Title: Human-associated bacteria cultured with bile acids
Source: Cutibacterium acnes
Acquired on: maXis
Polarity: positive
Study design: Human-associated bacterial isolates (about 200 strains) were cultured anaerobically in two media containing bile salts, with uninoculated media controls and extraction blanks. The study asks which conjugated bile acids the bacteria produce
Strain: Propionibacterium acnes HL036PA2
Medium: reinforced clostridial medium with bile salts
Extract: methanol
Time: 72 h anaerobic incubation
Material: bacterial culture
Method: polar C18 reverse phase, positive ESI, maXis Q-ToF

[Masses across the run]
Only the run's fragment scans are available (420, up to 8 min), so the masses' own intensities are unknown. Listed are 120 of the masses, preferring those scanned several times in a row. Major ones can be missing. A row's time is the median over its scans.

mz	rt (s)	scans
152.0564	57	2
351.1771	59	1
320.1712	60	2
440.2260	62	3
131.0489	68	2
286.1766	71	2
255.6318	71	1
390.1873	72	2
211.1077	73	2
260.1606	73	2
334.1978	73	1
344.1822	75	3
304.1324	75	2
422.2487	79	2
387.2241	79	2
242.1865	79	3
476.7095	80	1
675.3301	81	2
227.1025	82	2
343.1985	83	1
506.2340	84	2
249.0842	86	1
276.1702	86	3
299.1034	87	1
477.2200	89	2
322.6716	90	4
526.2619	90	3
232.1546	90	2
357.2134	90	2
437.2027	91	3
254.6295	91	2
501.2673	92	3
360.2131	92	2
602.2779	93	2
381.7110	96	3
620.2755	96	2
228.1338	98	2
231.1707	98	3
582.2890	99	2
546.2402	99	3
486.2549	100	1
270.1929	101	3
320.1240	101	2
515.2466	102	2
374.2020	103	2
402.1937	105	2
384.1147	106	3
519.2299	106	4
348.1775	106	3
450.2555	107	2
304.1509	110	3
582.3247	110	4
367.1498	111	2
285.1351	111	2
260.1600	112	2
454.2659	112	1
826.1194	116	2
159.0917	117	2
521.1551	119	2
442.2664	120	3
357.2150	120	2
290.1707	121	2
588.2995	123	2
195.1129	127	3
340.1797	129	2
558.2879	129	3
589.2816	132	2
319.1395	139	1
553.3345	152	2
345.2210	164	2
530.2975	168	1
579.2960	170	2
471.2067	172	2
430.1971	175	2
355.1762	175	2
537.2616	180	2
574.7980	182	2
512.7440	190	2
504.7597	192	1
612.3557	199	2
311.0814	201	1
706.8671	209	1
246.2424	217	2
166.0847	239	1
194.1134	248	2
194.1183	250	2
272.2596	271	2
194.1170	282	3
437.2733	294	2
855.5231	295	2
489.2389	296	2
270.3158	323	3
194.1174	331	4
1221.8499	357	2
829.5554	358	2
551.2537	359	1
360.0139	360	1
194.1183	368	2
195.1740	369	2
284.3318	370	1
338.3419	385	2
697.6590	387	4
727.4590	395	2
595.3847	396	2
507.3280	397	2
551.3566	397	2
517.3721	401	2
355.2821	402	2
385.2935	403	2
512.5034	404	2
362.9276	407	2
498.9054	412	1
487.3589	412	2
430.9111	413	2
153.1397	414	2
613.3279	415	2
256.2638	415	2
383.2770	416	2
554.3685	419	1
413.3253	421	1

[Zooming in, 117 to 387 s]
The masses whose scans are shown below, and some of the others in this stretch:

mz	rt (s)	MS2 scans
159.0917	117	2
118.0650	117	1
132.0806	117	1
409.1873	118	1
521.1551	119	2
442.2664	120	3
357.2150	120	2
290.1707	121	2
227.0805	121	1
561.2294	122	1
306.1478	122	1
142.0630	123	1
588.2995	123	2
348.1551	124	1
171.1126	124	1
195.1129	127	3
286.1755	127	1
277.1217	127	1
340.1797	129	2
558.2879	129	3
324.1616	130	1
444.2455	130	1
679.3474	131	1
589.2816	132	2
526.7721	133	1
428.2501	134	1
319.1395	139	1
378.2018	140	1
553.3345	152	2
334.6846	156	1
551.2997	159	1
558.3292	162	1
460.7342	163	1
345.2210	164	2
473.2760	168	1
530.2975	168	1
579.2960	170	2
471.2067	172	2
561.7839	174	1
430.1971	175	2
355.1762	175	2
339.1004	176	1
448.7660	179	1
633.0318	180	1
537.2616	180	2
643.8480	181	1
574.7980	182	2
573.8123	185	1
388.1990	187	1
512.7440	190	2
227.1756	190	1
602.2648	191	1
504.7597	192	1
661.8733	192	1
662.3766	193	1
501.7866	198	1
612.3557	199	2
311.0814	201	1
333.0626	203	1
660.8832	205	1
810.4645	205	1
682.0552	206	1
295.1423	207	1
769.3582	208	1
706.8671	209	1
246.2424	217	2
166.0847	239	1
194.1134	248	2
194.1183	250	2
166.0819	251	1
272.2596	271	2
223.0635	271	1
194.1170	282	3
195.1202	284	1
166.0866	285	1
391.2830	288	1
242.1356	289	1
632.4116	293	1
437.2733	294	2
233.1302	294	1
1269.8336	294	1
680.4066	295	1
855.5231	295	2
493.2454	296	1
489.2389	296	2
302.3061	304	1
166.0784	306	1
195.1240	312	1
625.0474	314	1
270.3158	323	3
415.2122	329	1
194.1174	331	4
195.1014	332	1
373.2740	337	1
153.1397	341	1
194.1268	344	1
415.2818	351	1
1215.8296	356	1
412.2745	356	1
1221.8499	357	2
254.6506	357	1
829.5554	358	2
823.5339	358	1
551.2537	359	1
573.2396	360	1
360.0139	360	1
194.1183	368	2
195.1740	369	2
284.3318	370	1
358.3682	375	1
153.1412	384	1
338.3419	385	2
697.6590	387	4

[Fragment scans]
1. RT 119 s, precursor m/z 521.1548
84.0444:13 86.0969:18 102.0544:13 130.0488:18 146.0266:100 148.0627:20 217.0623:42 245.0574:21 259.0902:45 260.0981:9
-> Small ions: 102.0544 C4H8NO2+, 86.0969 C5H12N+, 84.0444 C4H6NO+.

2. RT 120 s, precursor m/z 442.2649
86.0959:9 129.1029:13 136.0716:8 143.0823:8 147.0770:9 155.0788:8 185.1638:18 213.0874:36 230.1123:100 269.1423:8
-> Ion C20H36N5O6+, likely [M+H]+ of C20H35N5O6; structure open. A better scan would help confirm this.
Chance of each structure for C20H35N5O6 [M+H]+: CC(C)CC(N)C(=O)NC(C(=O)N1CCCC1C(=O)NC(CC(N)=O)C(=O)O)C(C)C (in silico): 8%; CCC(C)C(N)C(=O)NC(C(=O)N1CCCC1C(=O)NC(CC(N)=O)C(=O)O)C(C)C (in silico): 5%; other: 87%
Annotated peaks: 230.1123 C9H16N3O4+; 213.0874 C9H13N2O4+; 147.0770 C5H11N2O3+; 143.0823 C6H11N2O2+; 136.0716 C3H10N3O3+; 129.1029 C6H13N2O+; 86.0959 C5H12N+

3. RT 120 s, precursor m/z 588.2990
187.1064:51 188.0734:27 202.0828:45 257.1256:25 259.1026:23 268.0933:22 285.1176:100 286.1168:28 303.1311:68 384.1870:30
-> Best ion formula, uncertain: C24H42N7O10+. A better scan would help confirm this.

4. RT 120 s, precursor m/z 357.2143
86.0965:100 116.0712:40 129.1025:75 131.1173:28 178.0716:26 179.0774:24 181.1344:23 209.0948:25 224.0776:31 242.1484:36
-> Ion C16H29N4O5+, likely [M+H]+ of C16H28N4O5; structure open. A better scan would help confirm this.
Annotated peaks: 181.1344 C10H17N2O+; 179.0774 C4H11N4O4+; 178.0716 C6H12NO5+; 131.1173 C6H15N2O+; 129.1025 C6H13N2O+; 116.0712 C5H10NO2+; 86.0965 C5H12N+

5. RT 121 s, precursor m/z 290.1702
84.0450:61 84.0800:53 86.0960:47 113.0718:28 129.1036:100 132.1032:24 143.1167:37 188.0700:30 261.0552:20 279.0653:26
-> Composition C12H24N3O5+; not identified further. A better scan would help confirm this.

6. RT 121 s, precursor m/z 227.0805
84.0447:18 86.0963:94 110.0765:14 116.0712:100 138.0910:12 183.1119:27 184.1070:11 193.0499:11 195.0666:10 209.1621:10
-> Small ions: 116.0712 C5H10NO2+, 86.0963 C5H12N+, 84.0447 C4H6NO+.

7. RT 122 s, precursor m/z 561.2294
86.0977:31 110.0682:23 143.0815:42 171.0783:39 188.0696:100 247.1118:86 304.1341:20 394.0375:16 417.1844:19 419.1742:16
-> [M+NH4]+ of C23H34N3O10P; probably phosphoramidon, CC(C)CC(NP(=O)(O)OC1OC(C)C(O)C(O)C1O)C(=O)NC(Cc1c[nH]c2ccccc12)C(=O)O or a near isomer. A better scan would help confirm this.
Chance of each structure for C23H34N3O10P [M+NH4]+: phosphoramidon, CC(C)CC(NP(=O)(O)OC1OC(C)C(O)C(O)C1O)C(=O)NC(Cc1c[nH]c2ccccc12)C(=O)O: 40%; other: 60%
Annotated peaks: 419.1742 C21H28N2O5P+; 171.0783 C5H16O4P+; 143.0815 C6H11N2O2+

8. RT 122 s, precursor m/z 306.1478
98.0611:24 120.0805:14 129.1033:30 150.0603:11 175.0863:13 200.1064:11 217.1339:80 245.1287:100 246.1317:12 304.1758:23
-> Best ion formula, uncertain: C12H24N3O4S+. A better scan would help confirm this.

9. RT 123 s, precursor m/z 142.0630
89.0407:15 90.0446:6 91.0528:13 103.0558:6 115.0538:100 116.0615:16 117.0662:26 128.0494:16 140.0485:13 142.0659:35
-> Small ions: 115.0538 C9H7+.

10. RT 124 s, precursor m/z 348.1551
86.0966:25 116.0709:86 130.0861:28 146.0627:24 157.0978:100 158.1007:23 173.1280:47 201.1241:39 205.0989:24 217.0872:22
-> Ion C17H22N3O5+, likely [M+H]+ of C17H21N3O5; structure open. A better scan would help confirm this.
Annotated peaks: 217.0872 C13H13O3+; 201.1241 C9H17N2O3+; 173.1280 C8H17N2O2+; 157.0978 C7H13N2O2+; 130.0861 C6H12NO2+; 116.0709 C5H10NO2+; 86.0966 C5H12N+

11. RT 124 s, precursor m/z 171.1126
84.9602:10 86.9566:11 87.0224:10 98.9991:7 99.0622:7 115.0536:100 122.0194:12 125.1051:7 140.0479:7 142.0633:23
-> Ion C8H15N2O2+, likely [M+H]+ of C8H14N2O2; structure open. Much of the strong signal is not assigned to this ion.

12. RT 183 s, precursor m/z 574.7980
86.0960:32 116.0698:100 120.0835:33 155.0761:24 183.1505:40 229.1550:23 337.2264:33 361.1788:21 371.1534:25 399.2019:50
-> Small ions: 116.0698 C5H10NO2+, 86.0960 C5H12N+.

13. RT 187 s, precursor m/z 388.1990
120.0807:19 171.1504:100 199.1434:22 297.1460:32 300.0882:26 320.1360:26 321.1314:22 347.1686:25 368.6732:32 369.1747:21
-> Losses from the precursor: C5H8 to 320.1360. Small ions: 120.0807 C8H10N+.

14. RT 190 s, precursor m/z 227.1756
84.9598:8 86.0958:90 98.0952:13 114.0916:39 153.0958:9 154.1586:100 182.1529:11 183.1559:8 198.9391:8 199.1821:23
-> Ion C12H23N2O2+, likely [M+H]+ of C12H22N2O2; structure open. Class: Carboxylic acids and derivatives. A better scan would help confirm this.
Chance of each structure for C12H22N2O2 [M+H]+: Cyclo(L-leucyl-leucyl), CC(C)CC1NC(=O)C(CC(C)C)NC1=O: 30%; Cyclo-(Leu-Ile), CCC(C)C1N=C(O)C(CC(C)C)N=C1O: 9%; cyclo(L-isoleucyl-isoleucyl), CCC(C)C1NC(=O)C(C(C)CC)NC1=O: 5%; other: 56%
Annotated peaks: 182.1529 C11H20NO+; 154.1586 C10H20N+; 114.0916 C6H12NO+; 86.0958 C5H12N+

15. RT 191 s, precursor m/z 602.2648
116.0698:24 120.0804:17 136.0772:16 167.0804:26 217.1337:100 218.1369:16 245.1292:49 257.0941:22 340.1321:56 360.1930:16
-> Ion C29H40N5O7S+, likely [M+H]+ of C29H39N5O7S; structure open. A better scan would help confirm this.
Chance of each structure for C29H39N5O7S [M+H]+: CSCCC(NC(=O)C1CCC(=O)N1)C(=O)N1CCCC1C(=O)NC(Cc1ccccc1)C(=O)N1CCCC1C(=O)O (in silico): 18%; other: 82%
Annotated peaks: 340.1321 C15H22N3O4S+; 245.1292 C14H17N2O2+; 217.1337 C13H17N2O+; 167.0804 C6H9N5O+•; 120.0804 C8H10N+; 116.0698 C5H10NO2+

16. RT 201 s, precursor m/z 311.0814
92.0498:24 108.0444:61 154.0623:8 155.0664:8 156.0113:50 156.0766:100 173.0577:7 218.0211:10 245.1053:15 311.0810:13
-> [M+H]+, C12H14N4O4S, COc1cc(NS(=O)(=O)c2ccc(N)cc2)nc(OC)n1, Sulfadimethoxine [level 2] The spectrum does not separate it from Sulfadoxine (COc1ncnc(NS(=O)(=O)c2ccc(N)cc2)c1OC).
Annotated peaks: 311.0810 precursor; 156.0766 C6H10N3O2+; 156.0113 C6H6NO2S+; 108.0444 C6H6NO+; 92.0498 C6H6N+

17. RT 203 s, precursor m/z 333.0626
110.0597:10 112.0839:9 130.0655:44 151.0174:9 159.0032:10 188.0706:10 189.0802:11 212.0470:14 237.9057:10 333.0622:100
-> Elutes with scan 16, and the two masses fit one molecule, C12H14N4O4S, as [M+H]+ there and [M+Na]+ here. [M+Na]+ of C12H14N4O4S; probably Sulfadimethoxine, COc1cc(NS(=O)(=O)c2ccc(N)cc2)nc(OC)n1 or a near isomer. Another ion of the same compound would help confirm this.
Annotated peaks: 333.0622 precursor; 212.0470 C6H11N3NaO2S+; 188.0706 C11H10NO2+; 130.0655 C9H8N+; 110.0597 C6H8NO+

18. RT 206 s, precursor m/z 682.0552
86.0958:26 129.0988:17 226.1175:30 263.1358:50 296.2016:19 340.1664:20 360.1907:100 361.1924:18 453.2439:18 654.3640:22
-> Small ions: 86.0958 C5H12N+.

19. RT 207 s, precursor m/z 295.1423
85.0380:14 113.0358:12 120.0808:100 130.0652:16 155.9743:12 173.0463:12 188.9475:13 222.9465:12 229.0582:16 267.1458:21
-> Composition C18H19N2O2+; not identified further. A better scan would help confirm this.

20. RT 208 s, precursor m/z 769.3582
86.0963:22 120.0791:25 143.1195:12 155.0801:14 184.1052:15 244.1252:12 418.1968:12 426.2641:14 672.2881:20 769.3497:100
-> Best ion formula, uncertain: C39H50N6NaO9+. Another ion of the same compound would help confirm this.
Annotated peaks: 769.3497 precursor; 244.1252 C5H18N5O6+; 184.1052 C6H15N3NaO2+; 155.0801 C5H9N5O+•; 120.0791 C6H11NNa+; 86.0963 C5H12N+

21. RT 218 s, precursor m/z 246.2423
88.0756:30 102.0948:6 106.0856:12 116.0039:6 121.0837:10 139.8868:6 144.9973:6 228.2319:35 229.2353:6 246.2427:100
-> Composition C14H32NO2+; not identified further.

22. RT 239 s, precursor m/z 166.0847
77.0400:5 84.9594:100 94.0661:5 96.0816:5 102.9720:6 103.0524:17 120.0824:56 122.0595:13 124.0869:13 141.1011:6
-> Small ions: 96.0816 C6H10N+.

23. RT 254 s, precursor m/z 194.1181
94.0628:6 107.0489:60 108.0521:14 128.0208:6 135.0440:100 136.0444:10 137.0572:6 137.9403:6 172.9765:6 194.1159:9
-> Best ion formula, uncertain: C11H16NO2+. A better scan would help confirm this.
Annotated peaks: 194.1159 precursor; 135.0440 C8H7O2+; 107.0489 C7H7O+

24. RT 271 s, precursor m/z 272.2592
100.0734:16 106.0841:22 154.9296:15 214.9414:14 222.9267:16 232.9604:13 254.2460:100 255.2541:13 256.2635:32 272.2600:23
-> Ion C16H34NO2+, likely [M+H]+ of C16H33NO2; structure open. Much of the strong signal is not assigned to this ion.

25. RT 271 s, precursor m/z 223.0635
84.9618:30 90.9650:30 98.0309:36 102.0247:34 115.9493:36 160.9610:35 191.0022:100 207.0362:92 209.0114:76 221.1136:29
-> Best ion formula, uncertain: C9H19S3+. A better scan would help confirm this. Much of the strong signal is not assigned to this ion.

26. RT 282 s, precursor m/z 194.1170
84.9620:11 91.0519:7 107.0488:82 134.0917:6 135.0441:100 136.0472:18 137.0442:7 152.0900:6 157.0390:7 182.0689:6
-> Composition C11H16NO2+; not identified further. A better scan would help confirm this.
Annotated peaks: 135.0441 C8H7O2+; 107.0488 C7H7O+

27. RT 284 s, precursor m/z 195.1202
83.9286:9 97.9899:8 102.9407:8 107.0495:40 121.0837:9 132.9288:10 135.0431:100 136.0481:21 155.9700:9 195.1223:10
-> Composition C11H16NO2+; not identified further. What was isolated is the M+1 isotope of that ion.

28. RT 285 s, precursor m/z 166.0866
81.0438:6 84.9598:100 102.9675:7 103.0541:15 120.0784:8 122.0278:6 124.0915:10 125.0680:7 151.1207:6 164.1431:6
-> Composition C9H12NO2+; not identified further. A better scan would help confirm this. Much of the strong signal is not assigned to this ion.

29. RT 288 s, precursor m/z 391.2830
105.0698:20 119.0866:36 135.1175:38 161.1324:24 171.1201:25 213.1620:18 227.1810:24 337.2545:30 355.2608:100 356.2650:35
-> Composition C24H39O4+; not identified further.

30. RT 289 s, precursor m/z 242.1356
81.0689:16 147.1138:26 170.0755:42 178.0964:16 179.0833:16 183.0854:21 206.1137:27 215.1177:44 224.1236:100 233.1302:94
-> Losses from the precursor: 2 H2O to 206.1137.

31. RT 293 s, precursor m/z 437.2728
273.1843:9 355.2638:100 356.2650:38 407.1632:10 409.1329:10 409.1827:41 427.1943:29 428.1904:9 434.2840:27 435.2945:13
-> Best ion formula, uncertain: C25H41O4S+. A better scan would help confirm this. Much of the strong signal is not assigned to this ion.

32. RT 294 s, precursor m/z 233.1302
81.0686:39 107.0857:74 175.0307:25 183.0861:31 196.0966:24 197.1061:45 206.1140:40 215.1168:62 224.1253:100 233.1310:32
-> Small ions: 107.0857 C8H11+.

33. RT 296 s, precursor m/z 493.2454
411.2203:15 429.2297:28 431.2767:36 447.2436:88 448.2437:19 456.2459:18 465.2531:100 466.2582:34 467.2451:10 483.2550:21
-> Best ion formula, uncertain: C27H33N4O5+. A better scan would help confirm this.

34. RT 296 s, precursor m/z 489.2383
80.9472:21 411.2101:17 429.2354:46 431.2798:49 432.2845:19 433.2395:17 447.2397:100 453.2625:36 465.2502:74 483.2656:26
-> Losses from the precursor: HCl to 453.2625.

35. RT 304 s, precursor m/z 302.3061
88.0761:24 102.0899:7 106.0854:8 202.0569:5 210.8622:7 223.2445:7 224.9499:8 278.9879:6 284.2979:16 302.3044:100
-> Composition C18H40NO2+; not identified further.

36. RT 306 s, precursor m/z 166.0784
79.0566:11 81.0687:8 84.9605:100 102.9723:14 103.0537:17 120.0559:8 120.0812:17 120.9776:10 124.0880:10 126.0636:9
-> Unknown.

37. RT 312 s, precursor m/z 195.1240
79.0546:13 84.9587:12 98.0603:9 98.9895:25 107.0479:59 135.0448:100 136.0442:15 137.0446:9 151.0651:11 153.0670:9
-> Small ions: 98.0603 C5H8NO+.

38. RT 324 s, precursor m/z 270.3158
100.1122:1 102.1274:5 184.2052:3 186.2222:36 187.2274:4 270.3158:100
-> Composition C18H40N+; not identified further. A better scan would help confirm this.
Annotated peaks: 270.3158 precursor; 186.2222 C12H28N+; 184.2052 C12H26N+; 102.1274 C6H16N+

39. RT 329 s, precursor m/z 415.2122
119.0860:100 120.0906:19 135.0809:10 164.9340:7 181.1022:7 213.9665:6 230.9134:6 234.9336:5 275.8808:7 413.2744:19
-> Ion C24H31O6+, likely [M+H]+ of C24H30O6; structure open.
Annotated peaks: 181.1022 C14H13+; 135.0809 C9H11O+; 119.0860 C9H11+

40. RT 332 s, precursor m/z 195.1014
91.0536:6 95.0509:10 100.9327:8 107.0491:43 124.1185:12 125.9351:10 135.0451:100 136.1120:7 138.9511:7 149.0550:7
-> Composition C11H15O3+; not identified further. A better scan would help confirm this.

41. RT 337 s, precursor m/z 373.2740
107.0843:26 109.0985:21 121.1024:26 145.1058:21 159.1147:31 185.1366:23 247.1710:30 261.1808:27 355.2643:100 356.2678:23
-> Composition C24H37O3+; not identified further.

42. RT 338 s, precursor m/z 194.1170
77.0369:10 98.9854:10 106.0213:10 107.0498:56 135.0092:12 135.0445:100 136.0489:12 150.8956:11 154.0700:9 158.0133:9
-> Composition C11H16NO2+; not identified further. A better scan would help confirm this.
Annotated peaks: 135.0445 C8H7O2+; 107.0498 C7H7O+

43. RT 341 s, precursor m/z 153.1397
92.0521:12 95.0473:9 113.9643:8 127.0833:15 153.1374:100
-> Best ion formula, uncertain: C9H17N2+. A better scan would help confirm this.

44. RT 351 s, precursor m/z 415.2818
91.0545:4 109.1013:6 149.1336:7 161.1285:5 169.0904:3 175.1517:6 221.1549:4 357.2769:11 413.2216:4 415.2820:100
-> [M+Na]+ of C24H40O4; a weak lead is Hyodeoxycholic acid, CC(CCC(=O)O)C1CCC2C3CC(O)C4CC(O)CCC4(C)C3CCC12C or something close to it.

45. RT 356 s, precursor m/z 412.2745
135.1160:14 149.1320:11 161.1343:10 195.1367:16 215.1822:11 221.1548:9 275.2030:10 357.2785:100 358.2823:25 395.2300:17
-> Small ions: 149.1320 C11H17+, 135.1160 C10H15+.

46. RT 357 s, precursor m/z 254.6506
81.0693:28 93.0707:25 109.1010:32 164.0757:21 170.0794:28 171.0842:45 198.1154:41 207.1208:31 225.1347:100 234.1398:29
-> No annotation.

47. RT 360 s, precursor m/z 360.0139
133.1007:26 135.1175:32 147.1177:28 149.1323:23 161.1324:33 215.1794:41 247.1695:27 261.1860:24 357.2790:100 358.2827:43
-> Small ions: 149.1323 C11H17+, 147.1177 C11H15+, 135.1175 C10H15+, 133.1007 C10H13+.

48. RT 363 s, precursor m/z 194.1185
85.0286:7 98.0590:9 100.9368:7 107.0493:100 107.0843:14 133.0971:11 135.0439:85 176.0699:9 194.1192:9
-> Best ion formula, uncertain: C11H16NO2+.
Annotated peaks: 194.1192 precursor; 135.0439 C8H7O2+; 107.0493 C7H7O+; 85.0286 C4H5O2+

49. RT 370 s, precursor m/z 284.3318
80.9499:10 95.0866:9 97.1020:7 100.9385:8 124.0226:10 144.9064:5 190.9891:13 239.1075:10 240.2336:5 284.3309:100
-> Best ion formula, uncertain: C19H42N+.

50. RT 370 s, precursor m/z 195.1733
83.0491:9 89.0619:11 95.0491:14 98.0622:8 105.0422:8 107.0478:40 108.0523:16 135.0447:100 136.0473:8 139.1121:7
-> Best ion formula, uncertain: C13H23O+. A better scan would help confirm this. Much of the strong signal is not assigned to this ion.

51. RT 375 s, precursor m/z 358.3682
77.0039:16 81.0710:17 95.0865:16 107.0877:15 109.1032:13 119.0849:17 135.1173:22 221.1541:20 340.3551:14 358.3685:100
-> Best ion formula, uncertain: C22H48NO2+.

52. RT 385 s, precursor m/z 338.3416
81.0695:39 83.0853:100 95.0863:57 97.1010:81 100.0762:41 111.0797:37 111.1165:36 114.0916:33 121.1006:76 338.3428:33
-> Ion C22H44NO+, likely [M+H]+ of C22H43NO; structure open.
Annotated peaks: 338.3428 precursor; 121.1006 C9H13+; 114.0916 C6H12NO+; 111.1165 C8H15+; 111.0797 C7H11O+; 100.0762 C5H10NO+; 97.1010 C7H13+; 95.0863 C7H11+; 83.0853 C6H11+; 81.0695 C6H9+

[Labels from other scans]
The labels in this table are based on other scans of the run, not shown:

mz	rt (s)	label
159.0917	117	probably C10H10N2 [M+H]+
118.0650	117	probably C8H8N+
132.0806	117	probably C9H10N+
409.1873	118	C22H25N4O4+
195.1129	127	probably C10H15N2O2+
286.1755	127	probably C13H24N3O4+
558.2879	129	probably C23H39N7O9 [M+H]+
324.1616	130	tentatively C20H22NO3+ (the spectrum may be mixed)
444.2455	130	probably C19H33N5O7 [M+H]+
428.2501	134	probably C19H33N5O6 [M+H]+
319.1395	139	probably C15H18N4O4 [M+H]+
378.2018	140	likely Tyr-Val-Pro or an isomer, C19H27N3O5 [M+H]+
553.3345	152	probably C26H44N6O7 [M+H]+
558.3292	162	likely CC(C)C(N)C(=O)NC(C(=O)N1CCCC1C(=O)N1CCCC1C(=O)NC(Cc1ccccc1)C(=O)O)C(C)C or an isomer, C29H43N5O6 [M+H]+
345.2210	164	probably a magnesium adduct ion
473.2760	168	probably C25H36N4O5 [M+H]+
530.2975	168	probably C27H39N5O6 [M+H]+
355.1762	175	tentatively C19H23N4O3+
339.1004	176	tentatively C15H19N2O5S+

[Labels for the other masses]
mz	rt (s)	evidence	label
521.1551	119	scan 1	unlabelled
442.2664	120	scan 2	probably C20H35N5O6 [M+H]+
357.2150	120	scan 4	probably C16H28N4O5 [M+H]+
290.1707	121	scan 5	probably C12H24N3O5+
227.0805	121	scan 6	unlabelled
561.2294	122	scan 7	likely phosphoramidon or an isomer, C23H34N3O10P [M+NH4]+
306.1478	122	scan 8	tentatively C12H24N3O4S+
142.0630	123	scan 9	unlabelled
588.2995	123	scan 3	tentatively C24H42N7O10+
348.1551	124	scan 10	probably C17H21N3O5 [M+H]+
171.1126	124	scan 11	probably C8H14N2O2 [M+H]+ (the spectrum may be mixed)
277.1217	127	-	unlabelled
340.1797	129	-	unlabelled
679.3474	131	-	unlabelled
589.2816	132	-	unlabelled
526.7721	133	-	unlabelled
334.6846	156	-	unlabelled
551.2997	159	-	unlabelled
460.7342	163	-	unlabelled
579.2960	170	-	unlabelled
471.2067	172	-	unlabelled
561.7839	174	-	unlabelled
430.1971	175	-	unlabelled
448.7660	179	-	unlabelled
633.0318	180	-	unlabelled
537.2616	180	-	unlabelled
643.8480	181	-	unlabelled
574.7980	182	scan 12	unlabelled
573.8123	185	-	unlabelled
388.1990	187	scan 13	unlabelled
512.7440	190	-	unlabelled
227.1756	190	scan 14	probably C12H22N2O2 [M+H]+
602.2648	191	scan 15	probably C29H39N5O7S [M+H]+
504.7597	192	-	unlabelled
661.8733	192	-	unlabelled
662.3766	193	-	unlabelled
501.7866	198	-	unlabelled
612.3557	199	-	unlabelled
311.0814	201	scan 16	putatively Sulfadimethoxine or an isomer, C12H14N4O4S [M+H]+, often an added standard
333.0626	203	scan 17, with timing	probably [M+Na]+ of the molecule that gives 311.0814 (putatively Sulfadimethoxine or an isomer), often an added standard
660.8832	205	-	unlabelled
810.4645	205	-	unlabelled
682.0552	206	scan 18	unlabelled
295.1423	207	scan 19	probably C18H19N2O2+
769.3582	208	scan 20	tentatively C39H50N6NaO9+
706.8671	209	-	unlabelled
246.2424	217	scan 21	probably C14H32NO2+
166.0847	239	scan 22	unlabelled
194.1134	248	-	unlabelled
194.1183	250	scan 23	tentatively C11H16NO2+
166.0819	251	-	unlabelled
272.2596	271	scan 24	probably C16H33NO2 [M+H]+ (the spectrum may be mixed)
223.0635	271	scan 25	tentatively C9H19S3+ (the spectrum may be mixed)
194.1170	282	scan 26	probably C11H16NO2+
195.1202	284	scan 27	perhaps an isotope peak of C11H16NO2+
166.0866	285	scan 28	probably C9H12NO2+ (the spectrum may be mixed)
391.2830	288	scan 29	probably C24H39O4+
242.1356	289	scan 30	unlabelled
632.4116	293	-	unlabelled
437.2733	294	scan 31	tentatively C25H41O4S+ (the spectrum may be mixed)
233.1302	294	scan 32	unlabelled
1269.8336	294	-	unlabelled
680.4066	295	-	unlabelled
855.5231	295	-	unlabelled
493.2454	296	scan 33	tentatively C27H33N4O5+
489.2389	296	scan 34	unlabelled
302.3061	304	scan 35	probably C18H40NO2+
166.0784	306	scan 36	unlabelled
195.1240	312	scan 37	unlabelled
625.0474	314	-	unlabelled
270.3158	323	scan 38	probably C18H40N+
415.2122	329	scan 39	probably C24H30O6 [M+H]+
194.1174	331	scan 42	probably C11H16NO2+
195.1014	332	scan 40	probably C11H15O3+
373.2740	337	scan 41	probably C24H37O3+
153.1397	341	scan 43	tentatively C9H17N2+
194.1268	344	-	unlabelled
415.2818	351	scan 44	tentatively Hyodeoxycholic acid or an isomer, C24H40O4 [M+Na]+
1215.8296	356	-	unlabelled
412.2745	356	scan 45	unlabelled
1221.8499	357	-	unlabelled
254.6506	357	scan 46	unlabelled
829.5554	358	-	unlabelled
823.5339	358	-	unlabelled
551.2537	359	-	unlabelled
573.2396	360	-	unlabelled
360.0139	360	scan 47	unlabelled
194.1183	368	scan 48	tentatively C11H16NO2+
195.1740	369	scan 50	tentatively C13H23O+ (the spectrum may be mixed)
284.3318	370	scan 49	tentatively C19H42N+
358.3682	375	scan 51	tentatively C22H48NO2+
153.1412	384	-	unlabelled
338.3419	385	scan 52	probably C22H43NO [M+H]+
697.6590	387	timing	probably [2M+Na]+ of the molecule that gives 338.3419 (C22H43NO)

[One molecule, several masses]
- At 201 s, 2 masses probably come from one molecule, putatively Sulfadimethoxine or an isomer (C12H14N4O4S), often an added standard: 311.0814 [M+H]+ and 333.0626 [M+Na]+.
- At 385 s, 2 masses probably come from one molecule, C22H43NO: 338.3419 [M+H]+ and 697.6590 [2M+Na]+.